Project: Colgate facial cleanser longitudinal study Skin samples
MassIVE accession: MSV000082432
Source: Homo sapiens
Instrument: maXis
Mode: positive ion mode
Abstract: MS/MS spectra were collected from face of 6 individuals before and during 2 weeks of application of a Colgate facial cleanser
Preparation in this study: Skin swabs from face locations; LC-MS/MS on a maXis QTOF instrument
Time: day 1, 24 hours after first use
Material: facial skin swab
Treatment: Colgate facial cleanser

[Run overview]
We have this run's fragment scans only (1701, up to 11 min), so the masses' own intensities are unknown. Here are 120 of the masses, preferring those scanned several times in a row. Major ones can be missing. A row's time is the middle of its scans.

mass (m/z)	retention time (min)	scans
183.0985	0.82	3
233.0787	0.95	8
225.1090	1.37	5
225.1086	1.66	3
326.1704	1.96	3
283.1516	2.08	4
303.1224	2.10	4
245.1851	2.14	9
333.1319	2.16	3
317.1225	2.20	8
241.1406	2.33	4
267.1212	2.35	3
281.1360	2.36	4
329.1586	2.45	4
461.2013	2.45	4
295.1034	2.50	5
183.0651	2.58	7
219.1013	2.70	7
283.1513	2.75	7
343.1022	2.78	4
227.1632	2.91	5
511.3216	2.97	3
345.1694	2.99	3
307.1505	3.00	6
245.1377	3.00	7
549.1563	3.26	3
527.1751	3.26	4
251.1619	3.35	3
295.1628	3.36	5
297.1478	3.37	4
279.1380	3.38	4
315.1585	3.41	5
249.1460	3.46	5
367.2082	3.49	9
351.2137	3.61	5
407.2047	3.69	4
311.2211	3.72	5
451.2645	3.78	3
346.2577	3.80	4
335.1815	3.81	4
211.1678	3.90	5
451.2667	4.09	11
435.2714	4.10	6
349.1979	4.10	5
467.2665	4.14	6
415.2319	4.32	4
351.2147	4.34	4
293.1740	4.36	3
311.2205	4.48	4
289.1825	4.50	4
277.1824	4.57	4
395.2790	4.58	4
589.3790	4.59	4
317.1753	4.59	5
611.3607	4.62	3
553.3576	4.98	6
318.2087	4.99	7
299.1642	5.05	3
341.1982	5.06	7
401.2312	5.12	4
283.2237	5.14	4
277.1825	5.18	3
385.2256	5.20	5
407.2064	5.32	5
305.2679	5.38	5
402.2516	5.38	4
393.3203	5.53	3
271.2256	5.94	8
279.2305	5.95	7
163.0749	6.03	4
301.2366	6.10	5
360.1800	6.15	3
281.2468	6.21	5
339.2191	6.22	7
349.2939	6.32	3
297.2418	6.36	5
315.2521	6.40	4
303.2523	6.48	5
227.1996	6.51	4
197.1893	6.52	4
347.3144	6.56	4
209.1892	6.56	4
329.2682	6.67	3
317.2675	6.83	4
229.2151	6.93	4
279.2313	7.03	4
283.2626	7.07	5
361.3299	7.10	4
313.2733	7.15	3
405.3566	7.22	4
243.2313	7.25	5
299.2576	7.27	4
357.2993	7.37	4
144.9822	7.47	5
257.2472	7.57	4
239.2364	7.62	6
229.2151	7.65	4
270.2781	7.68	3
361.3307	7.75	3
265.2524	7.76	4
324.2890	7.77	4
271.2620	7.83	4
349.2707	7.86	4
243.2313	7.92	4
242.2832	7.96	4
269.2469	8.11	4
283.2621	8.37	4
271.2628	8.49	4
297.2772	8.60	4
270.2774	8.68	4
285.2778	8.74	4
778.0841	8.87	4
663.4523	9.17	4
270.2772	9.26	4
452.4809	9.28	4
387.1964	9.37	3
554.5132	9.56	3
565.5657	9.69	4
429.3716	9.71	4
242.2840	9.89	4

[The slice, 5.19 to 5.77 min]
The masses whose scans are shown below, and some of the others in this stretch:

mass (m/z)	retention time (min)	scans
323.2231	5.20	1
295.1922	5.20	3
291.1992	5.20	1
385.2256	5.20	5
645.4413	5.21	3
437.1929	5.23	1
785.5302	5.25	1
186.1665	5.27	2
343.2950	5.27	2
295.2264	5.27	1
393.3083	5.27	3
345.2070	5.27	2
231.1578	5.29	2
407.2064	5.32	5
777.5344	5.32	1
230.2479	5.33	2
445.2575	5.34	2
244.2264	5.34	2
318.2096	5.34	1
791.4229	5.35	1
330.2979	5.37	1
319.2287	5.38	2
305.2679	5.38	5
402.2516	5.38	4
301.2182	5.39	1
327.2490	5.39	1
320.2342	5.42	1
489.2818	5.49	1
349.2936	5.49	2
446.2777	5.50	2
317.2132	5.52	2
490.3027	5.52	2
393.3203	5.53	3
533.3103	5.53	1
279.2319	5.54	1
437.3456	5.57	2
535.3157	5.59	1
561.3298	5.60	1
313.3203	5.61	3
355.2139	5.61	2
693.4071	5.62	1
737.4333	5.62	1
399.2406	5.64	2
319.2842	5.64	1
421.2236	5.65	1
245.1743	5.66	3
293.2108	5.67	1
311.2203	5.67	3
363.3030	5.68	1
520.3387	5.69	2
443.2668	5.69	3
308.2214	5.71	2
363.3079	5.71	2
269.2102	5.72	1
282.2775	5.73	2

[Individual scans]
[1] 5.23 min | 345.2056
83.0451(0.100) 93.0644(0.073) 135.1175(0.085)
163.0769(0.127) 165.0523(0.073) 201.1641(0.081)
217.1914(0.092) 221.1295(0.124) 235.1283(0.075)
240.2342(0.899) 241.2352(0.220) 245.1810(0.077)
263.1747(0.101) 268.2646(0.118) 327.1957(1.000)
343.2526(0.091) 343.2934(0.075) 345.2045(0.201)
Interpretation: Best ion formula, uncertain: C21H29O4+.

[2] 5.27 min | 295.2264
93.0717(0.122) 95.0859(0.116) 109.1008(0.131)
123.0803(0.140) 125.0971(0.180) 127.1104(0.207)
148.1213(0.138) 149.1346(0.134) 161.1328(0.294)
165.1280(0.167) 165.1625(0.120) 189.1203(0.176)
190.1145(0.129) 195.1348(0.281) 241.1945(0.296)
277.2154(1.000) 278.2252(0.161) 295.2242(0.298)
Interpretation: Ion C18H31O3+, likely [M+H]+ of C18H30O3; structure open. Confidence 0.78.
Assigned peaks: 95.0859: C7H11+; 109.1008: C8H13+; 123.0803: C8H11O+; 127.1104: C8H15O+; 161.1328: C12H17+; 165.1280: C11H17O+; 165.1625: C12H21+; 241.1945: C18H25+ (loss of 3 H2O); 277.2154: C18H29O2+ (loss of H2O); 295.2242: C18H31O3+ precursor

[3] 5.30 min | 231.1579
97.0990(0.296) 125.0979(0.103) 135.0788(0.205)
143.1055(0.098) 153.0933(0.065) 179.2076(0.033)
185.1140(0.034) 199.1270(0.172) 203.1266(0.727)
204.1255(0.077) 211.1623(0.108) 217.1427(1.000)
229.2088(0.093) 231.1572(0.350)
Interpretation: Best ion formula, uncertain: C12H23O4+. A better scan would help confirm this. Confidence 0.70.
Assigned peaks: 135.0788: C9H11O+; 143.1055: C8H15O2+ (loss of C4H8O2); 203.1266: C10H19O4+ (loss of C2H4); 217.1427: C11H21O4+ (loss of CH2); 231.1572: C12H23O4+ precursor
Ranked candidates for C12H22O4 [M+H]+: 13% 9-O-ethyl 1-O-methyl nonanedioate, CCOC(=O)CCCCCCCC(=O)OC; 4% ethyl 5-acetyloxyoctanoate, CCCC(CCCC(=O)OCC)OC(C)=O; 83% other

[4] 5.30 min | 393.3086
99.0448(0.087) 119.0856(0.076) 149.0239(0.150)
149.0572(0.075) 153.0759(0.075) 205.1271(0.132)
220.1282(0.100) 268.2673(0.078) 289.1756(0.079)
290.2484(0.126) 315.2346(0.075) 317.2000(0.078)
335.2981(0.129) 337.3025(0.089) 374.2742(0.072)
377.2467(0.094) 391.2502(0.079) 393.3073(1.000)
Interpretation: Best ion formula, uncertain: C21H42N2NaO3+. A better scan would help confirm this.

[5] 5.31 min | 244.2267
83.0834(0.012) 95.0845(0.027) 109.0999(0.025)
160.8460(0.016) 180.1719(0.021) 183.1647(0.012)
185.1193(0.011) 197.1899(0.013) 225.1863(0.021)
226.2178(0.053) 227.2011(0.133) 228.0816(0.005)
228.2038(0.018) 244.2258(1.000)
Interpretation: Composition C14H30NO2+; not identified further. A better scan would help confirm this. Confidence 0.95.
Assigned peaks: 95.0845: C7H11+; 109.0999: C8H13+; 197.1899: C13H25O+ (loss of CH5NO); 227.2011: C14H27O2+ (loss of NH3); 244.2258: C14H30NO2+ precursor

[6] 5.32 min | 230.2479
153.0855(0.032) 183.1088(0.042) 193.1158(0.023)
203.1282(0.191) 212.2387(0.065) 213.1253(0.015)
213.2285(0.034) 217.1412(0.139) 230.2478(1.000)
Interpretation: Best ion formula, uncertain: C14H32NO+.

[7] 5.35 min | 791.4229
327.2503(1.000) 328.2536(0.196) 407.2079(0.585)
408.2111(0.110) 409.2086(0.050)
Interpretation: Best ion formula, uncertain: C34H72NaO14S2+. Confidence 0.66.

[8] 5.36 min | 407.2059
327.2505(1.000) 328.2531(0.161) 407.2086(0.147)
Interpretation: Ion C17H36NaO7S+, likely [M+Na]+ of C17H36O7S; structure open. Confidence 0.94. Likely class: Organic sulfuric acids and derivatives.
Assigned peaks: 327.2505: C17H36NaO4+ (loss of SO3); 407.2086: C17H36NaO7S+ precursor
Ranked candidates for C17H36O7S [M+Na]+: 46% 2-[2-(2-undecoxyethoxy)ethoxy]ethyl hydrogen sulfate, CCCCCCCCCCCOCCOCCOCCOS(=O)(=O)O; 54% other

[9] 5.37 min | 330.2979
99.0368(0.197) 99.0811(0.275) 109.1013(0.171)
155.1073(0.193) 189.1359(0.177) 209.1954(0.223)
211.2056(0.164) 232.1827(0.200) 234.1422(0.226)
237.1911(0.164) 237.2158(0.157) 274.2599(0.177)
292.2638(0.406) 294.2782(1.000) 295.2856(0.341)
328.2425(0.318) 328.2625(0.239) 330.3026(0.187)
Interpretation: Composition C19H40NO3+; not identified further. A better scan would help confirm this.

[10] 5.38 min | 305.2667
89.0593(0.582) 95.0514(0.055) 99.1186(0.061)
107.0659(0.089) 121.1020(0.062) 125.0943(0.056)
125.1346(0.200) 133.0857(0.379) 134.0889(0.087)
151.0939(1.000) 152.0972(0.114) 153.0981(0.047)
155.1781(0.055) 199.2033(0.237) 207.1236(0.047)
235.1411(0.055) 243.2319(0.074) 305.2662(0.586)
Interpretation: Composition C17H37O4+; not identified further. A better scan would help confirm this. Much of the strong signal is not assigned to this ion.

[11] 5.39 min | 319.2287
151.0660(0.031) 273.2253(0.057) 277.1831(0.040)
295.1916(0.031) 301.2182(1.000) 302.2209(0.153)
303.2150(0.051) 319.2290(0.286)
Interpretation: Best ion formula, uncertain: C20H31O3+. A better scan would help confirm this.

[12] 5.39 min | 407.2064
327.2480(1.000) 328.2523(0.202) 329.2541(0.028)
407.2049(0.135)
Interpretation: Ion C17H36NaO7S+, likely [M+Na]+ of C17H36O7S; structure open. Confidence 0.94. Likely class: Organic sulfuric acids and derivatives.
Assigned peaks: 327.2480: C17H36NaO4+ (loss of SO3); 407.2049: C17H36NaO7S+ precursor
Ranked candidates for C17H36O7S [M+Na]+: 46% 2-[2-(2-undecoxyethoxy)ethoxy]ethyl hydrogen sulfate, CCCCCCCCCCCOCCOCCOCCOS(=O)(=O)O; 54% other

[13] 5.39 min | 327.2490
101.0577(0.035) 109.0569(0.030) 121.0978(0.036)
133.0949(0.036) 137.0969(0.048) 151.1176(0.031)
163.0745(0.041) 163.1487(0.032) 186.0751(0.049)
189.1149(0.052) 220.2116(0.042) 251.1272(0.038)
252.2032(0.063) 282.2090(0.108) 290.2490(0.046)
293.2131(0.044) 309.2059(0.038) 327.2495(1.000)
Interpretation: Best ion formula, uncertain: C17H36NaO4+. Another ion of the same compound would help confirm this.

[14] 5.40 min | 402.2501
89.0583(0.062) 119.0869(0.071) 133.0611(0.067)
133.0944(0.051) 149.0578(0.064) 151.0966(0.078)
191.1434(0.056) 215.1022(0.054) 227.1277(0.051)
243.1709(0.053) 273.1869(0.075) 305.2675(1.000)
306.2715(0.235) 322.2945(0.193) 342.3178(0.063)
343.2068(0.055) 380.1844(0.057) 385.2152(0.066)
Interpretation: Comes out with scan 8, and the two masses fit one molecule, C17H36O7S, as [M+Na]+ there and [M+NH4]+ here. The ion is then C17H40NO7S+.
Assigned peaks: 89.0583: C4H9O2+; 151.0966: C6H15O4+; 191.1434: C13H19O+; 273.1869: C15H29O2S+; 305.2675: C17H37O4+ (loss of H3NO3S)
Ranked candidates for C17H36O7S [M+NH4]+: 34% 2-[2-(2-undecoxyethoxy)ethoxy]ethyl hydrogen sulfate, CCCCCCCCCCCOCCOCCOCCOS(=O)(=O)O; 66% other

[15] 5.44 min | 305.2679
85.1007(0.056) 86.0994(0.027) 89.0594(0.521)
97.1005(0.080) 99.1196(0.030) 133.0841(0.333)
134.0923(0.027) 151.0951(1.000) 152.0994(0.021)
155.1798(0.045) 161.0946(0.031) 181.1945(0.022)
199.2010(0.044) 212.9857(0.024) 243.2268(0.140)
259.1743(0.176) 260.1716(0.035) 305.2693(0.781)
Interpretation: Ion C17H37O4+, likely [M+H]+ of C17H36O4; structure open. Confidence 0.98. Likely class: Organooxygen compounds.
Assigned peaks: 85.1007: C6H13+; 97.1005: C7H13+; 151.0951: C6H15O4+; 155.1798: C11H23+; 305.2693: C17H37O4+ precursor
Ranked candidates for C17H36O4 [M+H]+: 59% 2-[2-(2-undecoxyethoxy)ethoxy]ethanol, CCCCCCCCCCCOCCOCCOCCO; 41% other

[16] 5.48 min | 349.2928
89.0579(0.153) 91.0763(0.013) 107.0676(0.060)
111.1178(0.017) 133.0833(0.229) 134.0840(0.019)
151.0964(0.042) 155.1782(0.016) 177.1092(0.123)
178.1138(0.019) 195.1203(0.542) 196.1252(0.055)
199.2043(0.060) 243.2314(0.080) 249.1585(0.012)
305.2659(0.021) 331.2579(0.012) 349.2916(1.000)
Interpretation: Composition C19H41O5+; not identified further. A better scan would help confirm this. Much of the strong signal is not assigned to this ion.

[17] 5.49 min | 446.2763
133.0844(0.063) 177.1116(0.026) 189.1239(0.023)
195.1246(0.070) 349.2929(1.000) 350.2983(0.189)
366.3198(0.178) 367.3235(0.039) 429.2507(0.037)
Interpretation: Tentatively CCCCCCCCCCCOCCOCCOCCOCCOS(=O)(=O)O or a related isomer (C19H40O8S, [M+NH4]+). Confidence 0.61. Likely class: Organic sulfuric acids and derivatives.
Assigned peaks: 133.0844: C6H13O3+; 349.2929: C19H41O5+ (loss of H3NO3S)

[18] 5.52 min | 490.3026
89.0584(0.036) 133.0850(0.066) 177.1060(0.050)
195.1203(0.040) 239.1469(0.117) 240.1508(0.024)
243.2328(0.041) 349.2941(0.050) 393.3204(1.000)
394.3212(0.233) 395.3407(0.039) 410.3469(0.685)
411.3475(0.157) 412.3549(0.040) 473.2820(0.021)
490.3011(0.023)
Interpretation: Ion C21H48NO9S+, likely [M+NH4]+ of C21H44O9S; structure open. Confidence 0.94. Likely class: Organic sulfuric acids and derivatives.
Assigned peaks: 133.0850: C6H13O3+; 243.2328: C15H31O2+; 349.2941: C19H41O5+; 393.3204: C21H45O6+ (loss of H3NO3S); 490.3011: C21H48NO9S+ precursor
Ranked candidates for C21H44O9S [M+NH4]+: 17% CCCCCCCCCCCOCCOCCOCCOCCOCCOS(=O)(=O)O (in silico); 83% other

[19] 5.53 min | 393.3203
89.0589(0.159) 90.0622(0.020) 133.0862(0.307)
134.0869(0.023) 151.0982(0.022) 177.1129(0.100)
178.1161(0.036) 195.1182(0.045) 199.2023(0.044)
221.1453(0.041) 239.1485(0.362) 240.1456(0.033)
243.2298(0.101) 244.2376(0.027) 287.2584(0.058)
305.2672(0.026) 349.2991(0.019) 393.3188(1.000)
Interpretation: Ion C21H45O6+, likely [M+H]+ of C21H44O6; structure open. Confidence 0.92. Likely class: Organooxygen compounds.
Assigned peaks: 239.1485: C10H23O6+; 243.2298: C15H31O2+; 287.2584: C17H35O3+; 305.2672: C17H37O4+ (loss of C4H8O2); 393.3188: C21H45O6+ precursor
Ranked candidates for C21H44O6 [M+H]+: 36% 2-[2-[2-[2-(2-undecoxyethoxy)ethoxy]ethoxy]ethoxy]ethanol, CCCCCCCCCCCOCCOCCOCCOCCOCCO; 6% CCCCCCCC(C)CCOCCOCCOCCOCCOCCO; 4% CCCCCCC(C)CCCOCCOCCOCCOCCOCCO; 54% other

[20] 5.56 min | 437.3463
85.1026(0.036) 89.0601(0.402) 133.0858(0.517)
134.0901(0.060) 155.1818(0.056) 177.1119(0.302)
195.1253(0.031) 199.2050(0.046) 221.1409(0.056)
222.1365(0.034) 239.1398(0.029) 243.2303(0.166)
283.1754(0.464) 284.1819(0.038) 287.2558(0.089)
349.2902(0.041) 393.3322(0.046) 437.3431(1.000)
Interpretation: Ion C23H49O7+, likely [M+H]+ of C23H48O7; structure open. Confidence 0.92. Likely class: Organooxygen compounds.
Assigned peaks: 89.0601: C4H9O2+; 133.0858: C6H13O3+; 177.1119: C8H17O4+; 199.2050: C13H27O+; 243.2303: C15H31O2+; 283.1754: C12H27O7+; 287.2558: C17H35O3+; 437.3431: C23H49O7+ precursor
Ranked candidates for C23H48O7 [M+H]+: 40% CCCCCCCCCCCOCCOCCOCCOCCOCCOCCO; 60% other

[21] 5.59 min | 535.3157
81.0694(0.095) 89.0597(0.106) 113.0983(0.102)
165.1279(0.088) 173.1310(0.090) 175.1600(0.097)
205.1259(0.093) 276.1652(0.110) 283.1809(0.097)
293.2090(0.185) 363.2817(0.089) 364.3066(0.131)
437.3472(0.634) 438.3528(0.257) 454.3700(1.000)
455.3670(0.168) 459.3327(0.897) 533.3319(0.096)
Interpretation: Fragments with one fitting formula: 165.1279 C11H17O+, 89.0597 C4H9O2+, 81.0694 C6H9+. No formula scored well. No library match.

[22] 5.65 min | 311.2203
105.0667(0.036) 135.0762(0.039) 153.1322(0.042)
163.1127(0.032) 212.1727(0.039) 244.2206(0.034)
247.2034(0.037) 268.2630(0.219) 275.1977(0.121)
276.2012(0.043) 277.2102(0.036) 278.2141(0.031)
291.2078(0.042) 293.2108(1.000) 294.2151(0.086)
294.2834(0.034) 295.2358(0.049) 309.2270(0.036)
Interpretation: Ion C18H31O4+, likely [M+H]+ of C18H30O4; structure open. Confidence 0.96.
Assigned peaks: 275.1977: C18H27O2+ (loss of 2 H2O); 293.2108: C18H29O3+ (loss of H2O)

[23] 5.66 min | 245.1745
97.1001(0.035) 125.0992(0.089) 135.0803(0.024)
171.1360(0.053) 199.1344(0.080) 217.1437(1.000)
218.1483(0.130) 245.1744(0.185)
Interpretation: Tentative: Diethyl azelate (C13H24O4, [M+H]+), CCOC(=O)CCCCCCCC(=O)OCC, or a close isomer. Class: Lipids and lipid-like molecules > Fatty Acyls.
Assigned peaks: 97.1001: C7H13+; 171.1360: C10H19O2+ (loss of C3H6O2); 217.1437: C11H21O4+ (loss of C2H4); 245.1744: C13H25O4+ precursor

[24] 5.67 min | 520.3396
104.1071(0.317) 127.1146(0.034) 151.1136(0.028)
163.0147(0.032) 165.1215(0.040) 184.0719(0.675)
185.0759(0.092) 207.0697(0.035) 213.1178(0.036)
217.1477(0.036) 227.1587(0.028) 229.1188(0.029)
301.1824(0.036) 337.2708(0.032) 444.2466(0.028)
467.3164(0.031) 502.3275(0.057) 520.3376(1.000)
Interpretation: LPC 18:2, C26H50NO7P, [M+H]+; lysophosphatidylcholine by its class-specific fragments.
Assigned peaks: 104.1071: C5H14NO+; 163.0147: C5H8O4P+; 184.0719: C5H15NO4P+; 229.1188: C8H22O5P+; 337.2708: C21H37O3+; 502.3275: C26H49NO6P+ (loss of H2O); 520.3376: C26H51NO7P+ precursor

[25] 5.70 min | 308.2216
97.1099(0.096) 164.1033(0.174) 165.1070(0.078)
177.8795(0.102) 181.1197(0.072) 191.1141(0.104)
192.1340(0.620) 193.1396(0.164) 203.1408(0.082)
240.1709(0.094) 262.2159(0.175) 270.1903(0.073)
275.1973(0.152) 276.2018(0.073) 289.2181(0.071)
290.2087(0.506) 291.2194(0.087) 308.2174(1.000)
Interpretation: Neutral losses: CH2O2 to 262.2159. No formula scored well. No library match.

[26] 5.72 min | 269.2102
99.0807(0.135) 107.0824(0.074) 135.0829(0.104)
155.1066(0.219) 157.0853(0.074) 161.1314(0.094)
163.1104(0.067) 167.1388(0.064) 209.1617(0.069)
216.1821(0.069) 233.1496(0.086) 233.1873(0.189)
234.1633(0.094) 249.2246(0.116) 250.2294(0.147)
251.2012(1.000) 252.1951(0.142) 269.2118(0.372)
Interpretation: Ion C16H29O3+, likely [M+H]+ of C16H28O3; structure open. Confidence 0.76.
Assigned peaks: 99.0807: C6H11O+; 155.1066: C9H15O2+; 157.0853: C8H13O3+; 233.1873: C16H25O+ (loss of 2 H2O); 251.2012: C16H27O2+ (loss of H2O); 269.2118: C16H29O3+ precursor

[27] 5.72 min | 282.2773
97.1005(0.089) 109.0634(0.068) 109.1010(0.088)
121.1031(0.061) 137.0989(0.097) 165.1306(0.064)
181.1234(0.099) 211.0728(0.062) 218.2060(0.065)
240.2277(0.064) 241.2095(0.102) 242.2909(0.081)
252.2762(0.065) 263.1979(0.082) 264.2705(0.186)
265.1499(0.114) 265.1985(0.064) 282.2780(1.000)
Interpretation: Best ion formula, uncertain: C18H36NO+.

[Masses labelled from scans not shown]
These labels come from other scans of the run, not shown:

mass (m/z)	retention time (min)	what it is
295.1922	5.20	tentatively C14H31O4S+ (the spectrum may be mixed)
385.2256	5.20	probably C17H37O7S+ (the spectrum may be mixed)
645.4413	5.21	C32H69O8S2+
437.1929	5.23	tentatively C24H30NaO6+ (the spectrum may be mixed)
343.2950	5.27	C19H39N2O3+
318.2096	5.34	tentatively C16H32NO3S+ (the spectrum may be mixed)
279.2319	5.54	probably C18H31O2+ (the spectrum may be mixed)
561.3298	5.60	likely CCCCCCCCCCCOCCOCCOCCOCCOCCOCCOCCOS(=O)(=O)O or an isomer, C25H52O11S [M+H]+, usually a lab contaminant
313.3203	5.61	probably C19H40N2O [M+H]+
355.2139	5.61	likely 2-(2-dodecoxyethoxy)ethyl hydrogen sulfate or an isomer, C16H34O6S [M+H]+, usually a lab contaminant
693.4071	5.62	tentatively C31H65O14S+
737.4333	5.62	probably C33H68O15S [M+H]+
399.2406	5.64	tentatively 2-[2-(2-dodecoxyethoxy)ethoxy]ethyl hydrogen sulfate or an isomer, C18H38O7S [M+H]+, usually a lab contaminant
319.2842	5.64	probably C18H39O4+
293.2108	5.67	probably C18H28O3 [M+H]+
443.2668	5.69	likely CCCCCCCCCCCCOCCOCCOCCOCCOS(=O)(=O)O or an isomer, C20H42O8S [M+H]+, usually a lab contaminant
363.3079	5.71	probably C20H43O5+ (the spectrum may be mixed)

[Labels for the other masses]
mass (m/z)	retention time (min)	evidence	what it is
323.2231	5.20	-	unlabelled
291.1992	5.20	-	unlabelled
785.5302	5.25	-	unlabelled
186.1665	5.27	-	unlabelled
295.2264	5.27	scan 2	probably C18H30O3 [M+H]+
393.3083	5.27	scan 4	tentatively C21H42N2NaO3+
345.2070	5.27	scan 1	tentatively C21H29O4+
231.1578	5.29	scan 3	tentatively C12H23O4+
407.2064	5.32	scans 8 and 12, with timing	probably [M+Na]+ of the molecule that gives 402.2516 (C17H36O7S)
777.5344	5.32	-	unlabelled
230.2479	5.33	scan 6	tentatively C14H32NO+
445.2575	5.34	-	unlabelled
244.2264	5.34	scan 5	probably C14H30NO2+
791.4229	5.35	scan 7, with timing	probably [2M+Na]+ of the molecule that gives 402.2516 (C17H36O7S)
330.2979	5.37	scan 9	probably C19H40NO3+
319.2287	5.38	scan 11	tentatively C20H31O3+
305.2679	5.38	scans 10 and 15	probably C17H36O4 [M+H]+, in a PEG-type series, so probably a contaminant
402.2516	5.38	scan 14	probably C17H36O7S [M+NH4]+
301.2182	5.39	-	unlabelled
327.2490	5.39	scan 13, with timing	probably [M+Na]+ of the molecule that gives 305.2679 (C17H36O4), in a PEG-type series, so probably a contaminant
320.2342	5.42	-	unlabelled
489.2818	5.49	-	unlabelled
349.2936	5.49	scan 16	probably C19H41O5+ (the spectrum may be mixed), in a PEG-type series, so probably a contaminant
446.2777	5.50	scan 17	tentatively CCCCCCCCCCCOCCOCCOCCOCCOS(=O)(=O)O or an isomer, C19H40O8S [M+NH4]+, usually a lab contaminant
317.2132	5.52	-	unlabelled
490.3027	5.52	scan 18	probably C21H44O9S [M+NH4]+
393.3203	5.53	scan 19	probably C21H44O6 [M+H]+, in a PEG-type series, so probably a contaminant
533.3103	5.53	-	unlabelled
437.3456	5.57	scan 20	probably C23H48O7 [M+H]+, in a PEG-type series, so probably a contaminant
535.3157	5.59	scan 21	unlabelled
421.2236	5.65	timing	probably [M+Na]+ of the molecule that gives 399.2406 (C18H38O7S), usually a lab contaminant
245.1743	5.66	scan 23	tentatively Diethyl azelate or an isomer, C13H24O4 [M+H]+, usually a lab contaminant
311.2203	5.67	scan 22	probably C18H30O4 [M+H]+
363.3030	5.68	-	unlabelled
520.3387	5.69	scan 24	LPC 18:2, C26H50NO7P [M+H]+
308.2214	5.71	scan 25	unlabelled
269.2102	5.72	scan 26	probably C16H28O3 [M+H]+
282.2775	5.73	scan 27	tentatively C18H36NO+

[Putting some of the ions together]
- At 5.38 min, 2 masses probably come from one molecule, C17H36O4, in a PEG-type series, so probably a contaminant: 305.2679 [M+H]+ and 327.2490 [M+Na]+.
- At 5.38 min, 3 masses probably come from one molecule, C17H36O7S: 402.2516 [M+NH4]+, 407.2064 [M+Na]+ and 791.4229 [2M+Na]+.
- At 5.64 min, 2 masses probably come from one molecule, tentatively 2-[2-(2-dodecoxyethoxy)ethoxy]ethyl hydrogen sulfate or an isomer (C18H38O7S), usually a lab contaminant: 399.2406 [M+H]+ and 421.2236 [M+Na]+.